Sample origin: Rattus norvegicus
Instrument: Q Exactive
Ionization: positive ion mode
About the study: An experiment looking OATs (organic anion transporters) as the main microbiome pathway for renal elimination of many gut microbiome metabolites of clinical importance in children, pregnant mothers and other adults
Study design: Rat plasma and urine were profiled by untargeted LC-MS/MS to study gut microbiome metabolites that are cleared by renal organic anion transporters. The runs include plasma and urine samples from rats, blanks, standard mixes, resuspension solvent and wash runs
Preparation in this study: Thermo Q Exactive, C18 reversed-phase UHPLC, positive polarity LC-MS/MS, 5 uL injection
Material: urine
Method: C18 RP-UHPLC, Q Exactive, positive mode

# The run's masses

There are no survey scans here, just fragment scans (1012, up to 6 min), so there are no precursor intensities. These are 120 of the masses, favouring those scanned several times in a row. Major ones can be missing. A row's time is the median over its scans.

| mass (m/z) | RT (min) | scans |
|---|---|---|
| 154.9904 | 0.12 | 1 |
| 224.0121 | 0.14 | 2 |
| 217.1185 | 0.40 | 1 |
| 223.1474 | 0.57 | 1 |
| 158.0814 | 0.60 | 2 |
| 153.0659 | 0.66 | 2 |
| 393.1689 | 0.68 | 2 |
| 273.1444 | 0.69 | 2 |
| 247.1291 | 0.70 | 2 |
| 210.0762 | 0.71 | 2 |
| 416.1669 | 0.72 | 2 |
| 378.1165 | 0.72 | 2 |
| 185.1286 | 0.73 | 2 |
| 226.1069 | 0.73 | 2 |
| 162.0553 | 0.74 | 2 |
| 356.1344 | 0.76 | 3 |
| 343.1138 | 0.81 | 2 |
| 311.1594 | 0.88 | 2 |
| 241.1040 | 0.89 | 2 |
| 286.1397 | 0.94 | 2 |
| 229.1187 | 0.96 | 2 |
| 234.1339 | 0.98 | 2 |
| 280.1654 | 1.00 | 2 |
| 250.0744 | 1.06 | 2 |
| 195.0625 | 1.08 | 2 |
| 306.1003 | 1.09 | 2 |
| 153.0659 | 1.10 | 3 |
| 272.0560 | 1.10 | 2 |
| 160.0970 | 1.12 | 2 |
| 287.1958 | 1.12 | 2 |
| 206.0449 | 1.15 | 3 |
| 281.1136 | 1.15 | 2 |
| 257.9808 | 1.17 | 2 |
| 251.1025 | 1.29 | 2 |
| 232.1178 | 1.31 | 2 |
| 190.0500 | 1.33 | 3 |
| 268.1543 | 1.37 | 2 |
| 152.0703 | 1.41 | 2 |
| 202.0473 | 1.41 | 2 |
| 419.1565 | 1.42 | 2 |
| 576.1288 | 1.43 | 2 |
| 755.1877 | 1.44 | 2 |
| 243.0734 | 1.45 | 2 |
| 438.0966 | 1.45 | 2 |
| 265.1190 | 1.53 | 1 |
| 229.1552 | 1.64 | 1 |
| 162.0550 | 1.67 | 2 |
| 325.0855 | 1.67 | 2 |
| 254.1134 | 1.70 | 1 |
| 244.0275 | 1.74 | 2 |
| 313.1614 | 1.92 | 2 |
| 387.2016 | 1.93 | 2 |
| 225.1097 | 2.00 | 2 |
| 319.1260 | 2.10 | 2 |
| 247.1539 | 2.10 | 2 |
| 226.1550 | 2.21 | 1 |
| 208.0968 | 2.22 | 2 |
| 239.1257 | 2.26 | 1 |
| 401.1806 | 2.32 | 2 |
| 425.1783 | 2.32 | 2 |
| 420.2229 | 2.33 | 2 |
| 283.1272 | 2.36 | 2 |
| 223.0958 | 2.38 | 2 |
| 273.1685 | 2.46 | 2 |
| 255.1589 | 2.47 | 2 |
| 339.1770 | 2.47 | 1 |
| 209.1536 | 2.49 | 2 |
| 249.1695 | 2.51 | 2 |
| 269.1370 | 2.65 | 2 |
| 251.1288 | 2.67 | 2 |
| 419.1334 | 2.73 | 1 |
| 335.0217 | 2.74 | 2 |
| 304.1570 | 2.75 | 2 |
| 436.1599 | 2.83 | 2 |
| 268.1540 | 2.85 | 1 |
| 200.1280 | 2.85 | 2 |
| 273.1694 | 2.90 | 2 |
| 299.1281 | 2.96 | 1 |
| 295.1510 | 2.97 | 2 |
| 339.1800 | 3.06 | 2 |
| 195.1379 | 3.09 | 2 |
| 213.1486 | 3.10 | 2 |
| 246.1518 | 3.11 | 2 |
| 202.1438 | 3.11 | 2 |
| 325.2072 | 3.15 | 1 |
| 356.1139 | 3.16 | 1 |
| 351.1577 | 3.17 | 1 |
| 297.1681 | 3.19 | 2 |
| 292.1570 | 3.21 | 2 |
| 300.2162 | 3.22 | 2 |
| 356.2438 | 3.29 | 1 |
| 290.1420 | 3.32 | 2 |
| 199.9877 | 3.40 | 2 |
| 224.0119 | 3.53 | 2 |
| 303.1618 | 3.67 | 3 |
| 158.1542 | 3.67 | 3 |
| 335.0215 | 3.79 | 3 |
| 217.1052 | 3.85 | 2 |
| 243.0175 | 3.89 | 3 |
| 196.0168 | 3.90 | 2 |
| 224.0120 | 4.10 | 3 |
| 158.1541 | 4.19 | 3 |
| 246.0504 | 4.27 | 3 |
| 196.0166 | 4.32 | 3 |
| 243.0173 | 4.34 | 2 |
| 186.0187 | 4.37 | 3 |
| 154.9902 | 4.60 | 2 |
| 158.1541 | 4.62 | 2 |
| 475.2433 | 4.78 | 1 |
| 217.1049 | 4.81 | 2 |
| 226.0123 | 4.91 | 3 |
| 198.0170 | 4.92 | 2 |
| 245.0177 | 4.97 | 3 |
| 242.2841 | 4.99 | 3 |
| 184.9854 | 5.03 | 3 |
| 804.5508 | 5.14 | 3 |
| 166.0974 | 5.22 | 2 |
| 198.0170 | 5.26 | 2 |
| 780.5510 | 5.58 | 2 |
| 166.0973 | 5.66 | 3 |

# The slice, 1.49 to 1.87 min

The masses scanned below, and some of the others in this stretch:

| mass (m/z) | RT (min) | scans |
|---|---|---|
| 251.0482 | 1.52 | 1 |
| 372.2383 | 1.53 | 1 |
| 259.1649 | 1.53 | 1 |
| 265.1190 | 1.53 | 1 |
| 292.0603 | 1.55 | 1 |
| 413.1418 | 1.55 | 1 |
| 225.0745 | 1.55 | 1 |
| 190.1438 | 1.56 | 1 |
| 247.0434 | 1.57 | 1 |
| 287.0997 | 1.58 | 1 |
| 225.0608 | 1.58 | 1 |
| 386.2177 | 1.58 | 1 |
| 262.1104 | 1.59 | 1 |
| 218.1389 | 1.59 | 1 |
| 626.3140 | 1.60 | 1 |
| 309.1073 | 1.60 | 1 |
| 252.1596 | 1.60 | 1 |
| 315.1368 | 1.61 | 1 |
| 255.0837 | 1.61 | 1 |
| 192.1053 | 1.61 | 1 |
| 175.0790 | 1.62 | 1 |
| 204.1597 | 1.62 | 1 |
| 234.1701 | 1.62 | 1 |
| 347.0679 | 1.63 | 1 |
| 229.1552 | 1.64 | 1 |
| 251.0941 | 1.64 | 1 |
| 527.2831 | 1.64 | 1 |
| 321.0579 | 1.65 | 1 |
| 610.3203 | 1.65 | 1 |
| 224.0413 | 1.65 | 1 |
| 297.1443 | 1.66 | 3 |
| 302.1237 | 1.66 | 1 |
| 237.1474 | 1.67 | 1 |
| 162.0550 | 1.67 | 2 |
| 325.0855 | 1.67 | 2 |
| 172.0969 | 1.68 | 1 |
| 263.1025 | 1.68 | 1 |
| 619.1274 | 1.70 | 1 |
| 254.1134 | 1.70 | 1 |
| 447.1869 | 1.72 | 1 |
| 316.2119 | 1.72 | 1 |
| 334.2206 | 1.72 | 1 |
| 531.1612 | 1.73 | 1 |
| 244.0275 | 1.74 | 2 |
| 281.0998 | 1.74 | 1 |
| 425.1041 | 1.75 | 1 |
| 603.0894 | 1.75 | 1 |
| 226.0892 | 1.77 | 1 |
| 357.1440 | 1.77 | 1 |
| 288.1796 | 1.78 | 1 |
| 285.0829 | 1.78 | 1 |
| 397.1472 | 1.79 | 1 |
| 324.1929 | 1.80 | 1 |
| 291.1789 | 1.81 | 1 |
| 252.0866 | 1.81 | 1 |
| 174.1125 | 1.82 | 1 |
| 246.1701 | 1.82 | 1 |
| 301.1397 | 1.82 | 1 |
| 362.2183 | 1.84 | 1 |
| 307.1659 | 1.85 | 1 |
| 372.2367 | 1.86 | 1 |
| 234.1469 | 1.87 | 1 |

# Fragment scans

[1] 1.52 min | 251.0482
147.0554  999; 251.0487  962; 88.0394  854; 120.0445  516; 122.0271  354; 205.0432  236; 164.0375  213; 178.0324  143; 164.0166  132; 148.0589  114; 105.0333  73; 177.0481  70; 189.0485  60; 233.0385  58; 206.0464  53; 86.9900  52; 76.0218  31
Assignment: C11H11N2O3S+; most likely C11H10N2O3S as [M+H]+. No structure assigned.
Candidates for C11H10N2O3S [M+H]+, with the chance of each:
O=C(O)C1CSC2(N1)C(=O)Nc1ccccc12, p=0.26
O=C(O)C1CSC2Nc3ccccc3C(=O)N21 (in silico), p=0.09
something else, p=0.65
Peak formulas, by exact mass:
m/z 86.9900 C3H3OS+
m/z 88.0394 C3H6NO2+
m/z 105.0333 C7H5O+
m/z 120.0445 C7H6NO+
m/z 147.0554 C8H7N2O+
m/z 164.0166 C8H6NOS+ (C3H5NO2 lost)
m/z 177.0481 C9H9N2S+ (C2H2O3 lost)
m/z 178.0324 C9H8NOS+ (C2H3NO2 lost)
m/z 189.0485 C10H9N2S+ (CH2O3 lost)
m/z 205.0432 C10H9N2OS+ (CH2O2 lost)
m/z 233.0385 C11H9N2O2S+ (H2O lost)
m/z 251.0487 C11H11N2O3S+ precursor

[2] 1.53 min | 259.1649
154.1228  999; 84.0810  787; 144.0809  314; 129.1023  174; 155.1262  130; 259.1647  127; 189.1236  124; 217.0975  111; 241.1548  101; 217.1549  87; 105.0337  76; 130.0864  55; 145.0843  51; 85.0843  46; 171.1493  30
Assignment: C12H23N2O4+; most likely C12H22N2O4 as [M+H]+. No structure assigned.
Candidates for C12H22N2O4 [M+H]+, with the chance of each:
CCCC(=O)NCCCCC(NC(C)=O)C(=O)O (in silico), p=0.20
something else, p=0.80
Peak formulas, by exact mass:
m/z 84.0810 C5H10N+
m/z 105.0337 C7H5O+
m/z 129.1023 C6H13N2O+
m/z 130.0864 C6H12NO2+
m/z 144.0809 C10H10N+
m/z 154.1228 C9H16NO+
m/z 189.1236 C8H17N2O3+ (C4H6O lost)
m/z 217.1549 C10H21N2O3+ (C2H2O lost)
m/z 241.1548 C12H21N2O3+ (H2O lost)
m/z 259.1647 C12H23N2O4+ precursor

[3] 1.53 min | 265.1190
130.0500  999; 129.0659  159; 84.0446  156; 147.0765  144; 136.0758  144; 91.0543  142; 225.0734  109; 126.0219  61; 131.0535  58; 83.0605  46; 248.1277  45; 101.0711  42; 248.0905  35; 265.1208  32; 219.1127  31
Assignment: Putatively Phenylacetylglutamine (C13H16N2O4, [M+H]+): NC(=O)CCC(NC(=O)Cc1ccccc1)C(=O)O.
Peak formulas, by exact mass:
m/z 83.0605 C4H7N2+
m/z 84.0446 C4H6NO+
m/z 91.0543 C7H7+ benzyl/tropylium
m/z 101.0711 C4H9N2O+
m/z 129.0659 C5H9N2O2+
m/z 130.0500 C5H8NO3+
m/z 136.0758 C8H10NO+
m/z 147.0765 C5H11N2O3+
m/z 219.1127 C12H15N2O2+ (CH2O2 lost)
m/z 265.1208 C13H17N2O4+ precursor

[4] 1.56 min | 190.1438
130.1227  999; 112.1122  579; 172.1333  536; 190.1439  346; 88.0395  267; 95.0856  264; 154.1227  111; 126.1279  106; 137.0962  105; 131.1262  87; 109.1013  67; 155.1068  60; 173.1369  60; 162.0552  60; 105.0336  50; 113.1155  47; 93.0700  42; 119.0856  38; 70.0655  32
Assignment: Ion formula C9H20NO3+; adduct and structure open. Likely class: Carboxylic acids and derivatives.
Peak formulas, by exact mass:
m/z 88.0395 C3H6NO2+
m/z 93.0700 C7H9+
m/z 95.0856 C7H11+
m/z 109.1013 C8H13+
m/z 112.1122 C7H14N+ (C2H6O3 lost)
m/z 126.1279 C8H16N+ (CH2O2 + H2O lost)
m/z 130.1227 C7H16NO+ (C2H4O2 lost)
m/z 137.0962 C9H13O+ (2 H2O + NH3 lost)
m/z 154.1227 C9H16NO+ (2 H2O lost)
m/z 155.1068 C9H15O2+ (H2O + NH3 lost)
m/z 172.1333 C9H18NO2+ (H2O lost)
m/z 190.1439 C9H20NO3+ precursor

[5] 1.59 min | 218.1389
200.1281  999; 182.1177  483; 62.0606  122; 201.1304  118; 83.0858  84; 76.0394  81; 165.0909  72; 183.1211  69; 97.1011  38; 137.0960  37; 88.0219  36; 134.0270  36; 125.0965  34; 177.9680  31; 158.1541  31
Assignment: Ion formula C10H20NO4+; adduct and structure open.
Peak formulas, by exact mass:
m/z 62.0606 C2H8NO+
m/z 76.0394 C2H6NO2+
m/z 83.0858 C6H11+
m/z 165.0909 C10H13O2+ (2 H2O + NH3 lost)
m/z 182.1177 C10H16NO2+ (2 H2O lost)
m/z 200.1281 C10H18NO3+ (H2O lost)

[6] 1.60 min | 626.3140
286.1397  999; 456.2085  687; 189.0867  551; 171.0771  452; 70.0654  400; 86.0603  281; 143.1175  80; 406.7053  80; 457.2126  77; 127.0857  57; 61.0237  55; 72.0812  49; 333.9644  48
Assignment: Tentative composition C27H44N7O10+.
Peak formulas, by exact mass:
m/z 70.0654 C4H8N+
m/z 72.0812 C4H10N+
m/z 86.0603 C4H8NO+
m/z 143.1175 C7H15N2O+
m/z 171.0771 C7H11N2O3+
m/z 189.0867 C7H13N2O4+
m/z 456.2085 C19H30N5O8+

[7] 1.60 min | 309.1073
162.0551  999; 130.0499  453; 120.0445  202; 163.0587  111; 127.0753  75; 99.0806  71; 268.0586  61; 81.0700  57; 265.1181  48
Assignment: Small ions: 130.0499 C5H8NO3+, 99.0806 C6H11O+, 81.0700 C6H9+. Candidate ion formulas, none certain: C14H17N2O6+ 0.14. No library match.

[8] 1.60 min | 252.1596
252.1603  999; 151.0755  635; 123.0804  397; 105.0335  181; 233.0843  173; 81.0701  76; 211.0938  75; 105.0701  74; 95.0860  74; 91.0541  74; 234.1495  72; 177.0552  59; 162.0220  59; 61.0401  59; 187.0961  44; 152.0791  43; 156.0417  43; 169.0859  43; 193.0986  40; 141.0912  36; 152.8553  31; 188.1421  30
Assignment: C14H22NO3+; most likely C14H21NO3 as [M+H]+. No structure assigned.
Peak formulas, by exact mass:
m/z 81.0701 C6H9+
m/z 91.0541 C7H7+
m/z 95.0860 C7H11+
m/z 105.0335 C7H5O+
m/z 105.0701 C8H9+
m/z 123.0804 C8H11O+
m/z 141.0912 C8H13O2+
m/z 151.0755 C9H11O2+
m/z 169.0859 C9H13O3+ (C5H9N lost)
m/z 234.1495 C14H20NO2+ (H2O lost)
m/z 252.1603 C14H22NO3+ precursor

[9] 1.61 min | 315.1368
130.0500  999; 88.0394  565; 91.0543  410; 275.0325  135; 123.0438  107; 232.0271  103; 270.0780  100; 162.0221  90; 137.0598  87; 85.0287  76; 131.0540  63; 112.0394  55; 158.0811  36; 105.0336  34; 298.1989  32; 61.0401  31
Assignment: Tentative composition C14H23N2O4S+.
Peak formulas, by exact mass:
m/z 85.0287 C4H5O2+
m/z 88.0394 C3H6NO2+
m/z 91.0543 C7H7+
m/z 112.0394 C5H6NO2+
m/z 123.0438 C7H7O2+
m/z 130.0500 C5H8NO3+
m/z 137.0598 C8H9O2+
m/z 162.0221 C5H8NO3S+

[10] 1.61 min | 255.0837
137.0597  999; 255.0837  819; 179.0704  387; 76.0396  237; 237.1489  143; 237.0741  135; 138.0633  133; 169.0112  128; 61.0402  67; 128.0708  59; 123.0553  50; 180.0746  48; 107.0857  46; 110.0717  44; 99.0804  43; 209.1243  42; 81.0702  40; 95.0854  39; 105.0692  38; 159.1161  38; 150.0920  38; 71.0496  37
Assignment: Mass differences fit H2O to 237.0741. Small ions: 76.0396 C2H6NO2+. No formula scored well. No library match.

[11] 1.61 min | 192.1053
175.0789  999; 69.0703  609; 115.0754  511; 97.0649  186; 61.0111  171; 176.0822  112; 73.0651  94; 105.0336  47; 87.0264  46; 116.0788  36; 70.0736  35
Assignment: Ion formula C8H18NO2S+; adduct and structure open.
Peak formulas, by exact mass:
m/z 61.0111 C2H5S+
m/z 69.0703 C5H9+
m/z 73.0651 C4H9O+
m/z 87.0264 C4H7S+
m/z 97.0649 C6H9O+
m/z 115.0754 C6H11O2+ (C2H7NS lost)
m/z 175.0789 C8H15O2S+ (NH3 lost)

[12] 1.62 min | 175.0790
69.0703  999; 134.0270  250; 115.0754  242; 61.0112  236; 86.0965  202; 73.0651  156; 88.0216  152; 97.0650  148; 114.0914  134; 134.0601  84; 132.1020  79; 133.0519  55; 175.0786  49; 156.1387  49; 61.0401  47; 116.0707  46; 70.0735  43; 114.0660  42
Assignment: Small ions: 115.0754 C6H11O2+, 114.0914 C6H12NO+, 97.0650 C6H9O+, 73.0651 C4H9O+, 69.0703 C5H9+. No formula scored well. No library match.

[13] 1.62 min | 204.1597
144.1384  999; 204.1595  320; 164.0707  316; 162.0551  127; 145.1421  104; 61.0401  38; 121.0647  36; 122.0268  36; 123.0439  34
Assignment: C10H22NO3+; most likely C10H21NO3 as [M+H]+. No structure assigned.
Peak formulas, by exact mass:
m/z 144.1384 C8H18NO+ (C2H4O2 lost)
m/z 204.1595 C10H22NO3+ precursor

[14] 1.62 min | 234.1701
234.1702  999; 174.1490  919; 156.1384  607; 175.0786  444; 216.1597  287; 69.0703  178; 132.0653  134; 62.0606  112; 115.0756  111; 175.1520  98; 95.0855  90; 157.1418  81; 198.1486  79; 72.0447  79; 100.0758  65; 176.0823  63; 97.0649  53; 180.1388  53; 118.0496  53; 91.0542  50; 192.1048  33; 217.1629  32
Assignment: C11H24NO4+; most likely C11H23NO4 as [M+H]+. No structure assigned.
Peak formulas, by exact mass:
m/z 62.0606 C2H8NO+
m/z 69.0703 C5H9+
m/z 72.0447 C3H6NO+
m/z 91.0542 C7H7+
m/z 95.0855 C7H11+
m/z 97.0649 C6H9O+
m/z 100.0758 C5H10NO+
m/z 115.0756 C6H11O2+
m/z 118.0496 C4H8NO3+
m/z 132.0653 C5H10NO3+
m/z 156.1384 C9H18NO+ (C2H6O3 lost)
m/z 174.1490 C9H20NO2+ (C2H4O2 lost)
m/z 180.1388 C11H18NO+ (3 H2O lost)
m/z 198.1486 C11H20NO2+ (2 H2O lost)
m/z 216.1597 C11H22NO3+ (H2O lost)
m/z 234.1702 C11H24NO4+ precursor

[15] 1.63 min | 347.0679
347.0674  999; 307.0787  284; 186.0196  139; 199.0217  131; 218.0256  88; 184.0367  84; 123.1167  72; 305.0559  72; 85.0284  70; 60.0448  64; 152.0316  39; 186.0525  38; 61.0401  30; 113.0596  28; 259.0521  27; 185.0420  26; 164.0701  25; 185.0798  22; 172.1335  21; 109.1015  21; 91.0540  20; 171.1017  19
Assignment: C14H16N2NaO5S+; most likely C14H16N2O5S as [M+Na]+. No structure assigned. This ion alone may not settle the call.
Peak formulas, by exact mass:
m/z 60.0448 C2H6NO+
m/z 85.0284 C4H5O2+
m/z 91.0540 C7H7+
m/z 109.1015 C8H13+
m/z 113.0596 C6H9O2+
m/z 152.0316 C5H7NNaO3+
m/z 164.0701 C9H10NO2+
m/z 184.0367 C9H7NNaO2+
m/z 186.0525 C9H9NNaO2+
m/z 199.0217 C12H7OS+
m/z 218.0256 C9H9NNaO2S+
m/z 259.0521 C11H12N2NaO2S+ (C3H4O3 lost)
m/z 305.0559 C12H14N2NaO4S+ (C2H2O lost)
m/z 347.0674 C14H16N2NaO5S+ precursor

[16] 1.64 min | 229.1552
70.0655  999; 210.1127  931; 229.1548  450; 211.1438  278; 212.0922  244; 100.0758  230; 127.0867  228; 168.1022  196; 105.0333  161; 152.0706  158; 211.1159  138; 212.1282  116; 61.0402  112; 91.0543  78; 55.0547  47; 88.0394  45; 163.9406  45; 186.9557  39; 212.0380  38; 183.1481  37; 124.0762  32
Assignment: C11H21N2O3+; most likely C11H20N2O3 as [M+H]+. No structure assigned.
Peak formulas, by exact mass:
m/z 55.0547 C4H7+
m/z 70.0655 C4H8N+
m/z 88.0394 C3H6NO2+
m/z 91.0543 C7H7+
m/z 100.0758 C5H10NO+
m/z 105.0333 C7H5O+
m/z 127.0867 C6H11N2O+
m/z 152.0706 C8H10NO2+
m/z 168.1022 C9H14NO2+ (C2H7NO lost)
m/z 211.1438 C11H19N2O2+ (H2O lost)
m/z 212.1282 C11H18NO3+ (NH3 lost)
m/z 229.1548 C11H21N2O3+ precursor

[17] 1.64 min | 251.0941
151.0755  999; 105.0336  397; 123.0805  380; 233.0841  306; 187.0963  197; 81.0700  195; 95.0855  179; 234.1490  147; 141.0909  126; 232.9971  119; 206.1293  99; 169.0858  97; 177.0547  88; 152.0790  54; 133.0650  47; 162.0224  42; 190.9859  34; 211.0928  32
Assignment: Mass differences fit H2O to 233.0841. Candidate ion formulas, none certain: C13H16ClN2O+ 0.70; C10H19O5S+ 0.24. The first would be C13H15ClN2O as [M+H]+. Under C13H16ClN2O+: assigned ions: 233.0841 C13H14ClN2+, 133.0650 C9H9O+, 123.0805 C8H11O+, 105.0336 C7H5O+, 95.0855 C7H11+, 81.0700 C6H9+. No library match.

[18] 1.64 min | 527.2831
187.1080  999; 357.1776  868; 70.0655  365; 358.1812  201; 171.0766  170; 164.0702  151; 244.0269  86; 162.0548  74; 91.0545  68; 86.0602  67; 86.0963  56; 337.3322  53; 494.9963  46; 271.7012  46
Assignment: C23H39N6O8+; most likely C23H38N6O8 as [M+H]+. No structure assigned.
Peak formulas, by exact mass:
m/z 70.0655 C4H8N+
m/z 86.0602 C4H8NO+
m/z 86.0963 C5H12N+
m/z 91.0545 C7H7+
m/z 162.0548 C9H8NO2+
m/z 164.0702 C9H10NO2+
m/z 171.0766 C7H11N2O3+
m/z 187.1080 C8H15N2O3+
m/z 357.1776 C15H25N4O6+

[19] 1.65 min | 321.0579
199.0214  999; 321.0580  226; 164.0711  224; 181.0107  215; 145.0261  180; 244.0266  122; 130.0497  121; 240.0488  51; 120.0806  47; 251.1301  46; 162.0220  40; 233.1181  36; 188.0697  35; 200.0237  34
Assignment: C13H14NaO8+; most likely C13H14O8 as [M+Na]+. No structure assigned.
Candidates for C13H14O8 [M+Na]+, with the chance of each:
Benzoyl glucuronide, O=C(OC1OC(C(=O)O)C(O)C(O)C1O)c1ccccc1, p=0.37
something else, p=0.63
Peak formulas, by exact mass:
m/z 145.0261 C7H6NaO2+
m/z 181.0107 C6H6NaO5+
m/z 199.0214 C6H8NaO6+
m/z 321.0580 C13H14NaO8+ precursor

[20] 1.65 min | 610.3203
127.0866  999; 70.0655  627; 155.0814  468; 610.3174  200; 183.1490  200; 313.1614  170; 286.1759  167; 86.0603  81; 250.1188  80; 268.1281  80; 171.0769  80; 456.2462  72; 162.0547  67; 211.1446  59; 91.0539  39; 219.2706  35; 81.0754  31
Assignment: C27H44N7O9+; most likely C27H43N7O9 as [M+H]+. No structure assigned.
Candidates for C27H43N7O9 [M+H]+, with the chance of each:
CC(C)CC(NC(=O)C1CCCN1C(=O)CNC(=O)C1CC(O)CN1C(=O)C1CCCN1C(=O)CN)C(=O)NCC(=O)O (in silico), p=0.18
something else, p=0.82
Peak formulas, by exact mass:
m/z 70.0655 C4H8N+
m/z 86.0603 C4H8NO+
m/z 127.0866 C6H11N2O+
m/z 155.0814 C7H11N2O2+
m/z 162.0547 C9H8NO2+
m/z 171.0769 C7H11N2O3+
m/z 183.1490 C10H19N2O+
m/z 211.1446 C11H19N2O2+
m/z 250.1188 C12H16N3O3+
m/z 286.1759 C13H24N3O4+
m/z 456.2462 C20H34N5O7+
m/z 610.3174 C27H44N7O9+ precursor

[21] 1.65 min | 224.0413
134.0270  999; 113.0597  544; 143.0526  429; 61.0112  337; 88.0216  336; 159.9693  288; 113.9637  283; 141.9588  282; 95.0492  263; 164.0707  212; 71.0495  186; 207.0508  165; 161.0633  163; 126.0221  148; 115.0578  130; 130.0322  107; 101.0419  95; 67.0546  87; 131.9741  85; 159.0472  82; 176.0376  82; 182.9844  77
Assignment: C7H14NO3S2+; most likely C7H13NO3S2 as [M+H]+. No structure assigned.
Candidates for C7H13NO3S2 [M+H]+, with the chance of each:
2-acetamido-3-(methylsulfanylmethylsulfanyl)propanoic acid, CSCSCC(NC(C)=O)C(=O)O, p=0.26
something else, p=0.74
Peak formulas, by exact mass:
m/z 61.0112 C2H5S+
m/z 67.0546 C5H7+
m/z 71.0495 C4H7O+
m/z 88.0216 C3H6NS+
m/z 95.0492 C6H7O+
m/z 101.0419 C5H9S+
m/z 113.0597 C6H9O2+
m/z 113.9637 C3NO2S+
m/z 115.0578 C6H11S+
m/z 126.0221 C2H8NO3S+ (C5H6S lost)
m/z 130.0322 C5H8NOS+ (C2H6O2S lost)
m/z 131.9741 C3H2NO3S+
m/z 134.0270 C4H8NO2S+ (C3H6OS lost)
m/z 143.0526 C7H11OS+ (H3NO2S lost)
m/z 159.0472 C7H11O2S+ (H3NOS lost)
m/z 161.0633 C7H13O2S+ (HNOS lost)
m/z 176.0376 C6H10NO3S+ (CH4S lost)

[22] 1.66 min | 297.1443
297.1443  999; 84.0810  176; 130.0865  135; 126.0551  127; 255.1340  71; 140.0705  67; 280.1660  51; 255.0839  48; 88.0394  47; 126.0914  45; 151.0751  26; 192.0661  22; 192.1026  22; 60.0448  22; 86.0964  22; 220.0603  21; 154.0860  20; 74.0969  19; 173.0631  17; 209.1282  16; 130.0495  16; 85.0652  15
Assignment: C14H21N2O5+; most likely C14H20N2O5 as [M+H]+. No structure assigned.
Candidates, with the chance of each:
CC(=O)NC(CCCCn1ccc(=O)c(O)c1C)C(=O)O as [M+H]+ (in silico), p=0.07
CC(=O)NC(CCCC[n+]1cc(O)cc(CO)c1)C(=O)O as [M]+, p=0.06
CC(=O)NC(CCCCn1cc(O)c(=O)cc1C)C(=O)O as [M+H]+ (in silico), p=0.05
something else, p=0.82
Peak formulas, by exact mass:
m/z 60.0448 C2H6NO+
m/z 74.0969 C4H12N+
m/z 84.0810 C5H10N+
m/z 85.0652 C5H9O+
m/z 86.0964 C5H12N+
m/z 88.0394 C3H6NO2+
m/z 126.0551 C6H8NO2+
m/z 126.0914 C7H12NO+
m/z 130.0495 C5H8NO3+
m/z 130.0865 C6H12NO2+
m/z 140.0705 C7H10NO2+
m/z 151.0751 C9H11O2+
m/z 154.0860 C8H12NO2+
m/z 192.0661 C10H10NO3+
m/z 192.1026 C11H14NO2+
m/z 209.1282 C11H17N2O2+ (C3H4O3 lost)
m/z 220.0603 C11H10NO4+
m/z 255.1340 C12H19N2O4+ (C2H2O lost)
m/z 297.1443 C14H21N2O5+ precursor

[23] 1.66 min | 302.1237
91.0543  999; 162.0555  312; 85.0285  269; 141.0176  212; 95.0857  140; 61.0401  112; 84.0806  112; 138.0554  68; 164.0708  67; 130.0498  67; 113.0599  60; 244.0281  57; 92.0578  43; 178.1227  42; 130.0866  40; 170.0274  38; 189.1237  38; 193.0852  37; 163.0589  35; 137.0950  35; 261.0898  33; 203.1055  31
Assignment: Tentative composition C13H20NO7+. This ion alone may not settle the call.
Peak formulas, by exact mass:
m/z 85.0285 C4H5O2+
m/z 91.0543 C7H7+
m/z 95.0857 C7H11+
m/z 113.0599 C6H9O2+
m/z 141.0176 C6H5O4+
m/z 162.0555 C9H8NO2+
m/z 164.0708 C9H10NO2+
m/z 178.1227 C11H16NO+

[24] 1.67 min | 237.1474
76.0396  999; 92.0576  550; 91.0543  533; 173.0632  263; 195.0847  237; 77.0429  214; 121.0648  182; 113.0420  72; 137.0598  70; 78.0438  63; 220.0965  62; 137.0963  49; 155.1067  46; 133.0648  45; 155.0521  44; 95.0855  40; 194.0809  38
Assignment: Small ions: 91.0543 C7H7+. Possible markers: 91.0543 (benzyl or tropylium). No formula scored well. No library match.

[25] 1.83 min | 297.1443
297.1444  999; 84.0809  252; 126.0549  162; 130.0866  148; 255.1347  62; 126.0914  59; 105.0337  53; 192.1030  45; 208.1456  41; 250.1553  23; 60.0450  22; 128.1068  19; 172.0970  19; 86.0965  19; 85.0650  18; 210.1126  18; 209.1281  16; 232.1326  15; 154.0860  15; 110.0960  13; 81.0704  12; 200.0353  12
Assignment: C14H21N2O5+; most likely C14H20N2O5 as [M+H]+. No structure assigned.
Candidates, with the chance of each:
CC(=O)NC(CCCCn1ccc(=O)c(O)c1C)C(=O)O as [M+H]+ (in silico), p=0.07
CC(=O)NC(CCCC[n+]1cc(O)cc(CO)c1)C(=O)O as [M]+, p=0.06
CC(=O)NC(CCCCn1cc(O)c(=O)cc1C)C(=O)O as [M+H]+ (in silico), p=0.05
something else, p=0.82
Peak formulas, by exact mass:
m/z 60.0450 C2H6NO+
m/z 81.0704 C6H9+
m/z 84.0809 C5H10N+
m/z 85.0650 C5H9O+
m/z 86.0965 C5H12N+
m/z 105.0337 C7H5O+
m/z 110.0960 C7H12N+
m/z 126.0549 C6H8NO2+
m/z 126.0914 C7H12NO+
m/z 128.1068 C7H14NO+
m/z 130.0866 C6H12NO2+
m/z 154.0860 C8H12NO2+
m/z 172.0970 C8H14NO3+
m/z 192.1030 C11H14NO2+
m/z 208.1456 C13H20O2+•
m/z 209.1281 C11H17N2O2+ (C3H4O3 lost)
m/z 210.1126 C11H16NO3+ (C3H5NO2 lost)
m/z 255.1347 C12H19N2O4+ (C2H2O lost)
m/z 297.1444 C14H21N2O5+ precursor

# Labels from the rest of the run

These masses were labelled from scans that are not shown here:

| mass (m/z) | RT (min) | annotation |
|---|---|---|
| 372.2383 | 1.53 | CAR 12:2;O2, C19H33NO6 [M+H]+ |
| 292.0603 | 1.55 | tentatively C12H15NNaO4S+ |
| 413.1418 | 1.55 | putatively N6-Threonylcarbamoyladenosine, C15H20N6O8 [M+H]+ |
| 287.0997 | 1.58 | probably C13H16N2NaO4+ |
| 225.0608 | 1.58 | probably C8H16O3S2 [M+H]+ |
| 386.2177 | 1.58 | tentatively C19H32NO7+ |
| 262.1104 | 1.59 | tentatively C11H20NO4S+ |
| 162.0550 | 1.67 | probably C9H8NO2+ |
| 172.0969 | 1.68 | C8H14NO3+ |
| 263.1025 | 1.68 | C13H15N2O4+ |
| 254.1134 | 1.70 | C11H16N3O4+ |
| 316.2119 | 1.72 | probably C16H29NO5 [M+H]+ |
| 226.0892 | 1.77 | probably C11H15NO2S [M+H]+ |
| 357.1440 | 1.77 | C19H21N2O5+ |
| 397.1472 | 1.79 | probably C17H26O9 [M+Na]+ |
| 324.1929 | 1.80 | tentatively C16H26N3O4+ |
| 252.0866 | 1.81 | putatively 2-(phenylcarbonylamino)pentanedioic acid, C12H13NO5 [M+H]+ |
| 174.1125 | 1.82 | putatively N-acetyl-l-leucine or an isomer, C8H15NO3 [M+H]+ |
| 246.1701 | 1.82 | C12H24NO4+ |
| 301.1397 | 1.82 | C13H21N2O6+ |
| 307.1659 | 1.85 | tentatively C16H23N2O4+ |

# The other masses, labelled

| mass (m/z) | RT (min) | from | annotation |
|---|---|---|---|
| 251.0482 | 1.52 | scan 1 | probably C11H10N2O3S [M+H]+ |
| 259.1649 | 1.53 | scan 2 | probably C12H22N2O4 [M+H]+ |
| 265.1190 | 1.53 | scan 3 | putatively Phenylacetylglutamine, C13H16N2O4 [M+H]+ |
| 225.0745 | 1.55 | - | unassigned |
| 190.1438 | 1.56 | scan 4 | C9H20NO3+ |
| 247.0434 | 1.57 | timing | probably [M+Na]+ of the molecule that gives 225.0608 (C8H16O3S2) |
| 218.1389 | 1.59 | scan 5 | C10H20NO4+ |
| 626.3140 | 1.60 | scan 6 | tentatively C27H44N7O10+ |
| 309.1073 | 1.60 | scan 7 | unassigned |
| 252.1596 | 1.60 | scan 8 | probably C14H21NO3 [M+H]+ |
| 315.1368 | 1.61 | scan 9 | tentatively C14H23N2O4S+ |
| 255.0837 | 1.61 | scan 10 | unassigned |
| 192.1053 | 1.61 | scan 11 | C8H18NO2S+ |
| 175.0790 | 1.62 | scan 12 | unassigned |
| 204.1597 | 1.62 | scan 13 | probably C10H21NO3 [M+H]+ |
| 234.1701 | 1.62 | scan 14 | probably C11H23NO4 [M+H]+ |
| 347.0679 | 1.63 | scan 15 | probably C14H16N2O5S [M+Na]+ |
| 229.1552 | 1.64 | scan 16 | probably C11H20N2O3 [M+H]+ |
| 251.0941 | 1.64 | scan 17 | unassigned |
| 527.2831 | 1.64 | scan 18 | probably C23H38N6O8 [M+H]+ |
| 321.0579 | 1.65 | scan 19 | probably C13H14O8 [M+Na]+ |
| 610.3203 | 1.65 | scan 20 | probably C27H43N7O9 [M+H]+ |
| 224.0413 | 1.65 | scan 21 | probably C7H13NO3S2 [M+H]+ |
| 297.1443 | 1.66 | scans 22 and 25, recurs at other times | probably C14H20N2O5 [M+H]+ (perhaps background, or a peak's tail) |
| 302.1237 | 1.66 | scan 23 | tentatively C13H20NO7+ |
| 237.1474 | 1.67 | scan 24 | unassigned |
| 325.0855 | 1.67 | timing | probably [M+H]+ of the molecule that gives 347.0679 (C14H16N2O5S) |
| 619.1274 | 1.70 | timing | probably [2M+Na]+ of the molecule that gives 321.0579 (C13H14O8) |
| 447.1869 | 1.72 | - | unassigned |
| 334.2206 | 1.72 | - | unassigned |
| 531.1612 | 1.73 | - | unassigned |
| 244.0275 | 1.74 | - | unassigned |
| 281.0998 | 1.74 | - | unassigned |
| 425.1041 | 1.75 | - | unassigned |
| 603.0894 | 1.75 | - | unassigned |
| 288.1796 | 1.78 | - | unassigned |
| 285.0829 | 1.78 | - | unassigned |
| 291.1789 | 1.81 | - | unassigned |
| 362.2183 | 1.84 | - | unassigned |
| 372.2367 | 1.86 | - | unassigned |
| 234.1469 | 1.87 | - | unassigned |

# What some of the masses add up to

- At 1.58 min, 2 masses probably come from one molecule, C8H16O3S2: 225.0608 [M+H]+ and 247.0434 [M+Na]+.
- At 1.63 min, 2 masses probably come from one molecule, C14H16N2O5S: 347.0679 [M+Na]+ and 325.0855 [M+H]+.
- At 1.65 min, 2 masses probably come from one molecule, C13H14O8: 321.0579 [M+Na]+ and 619.1274 [2M+Na]+.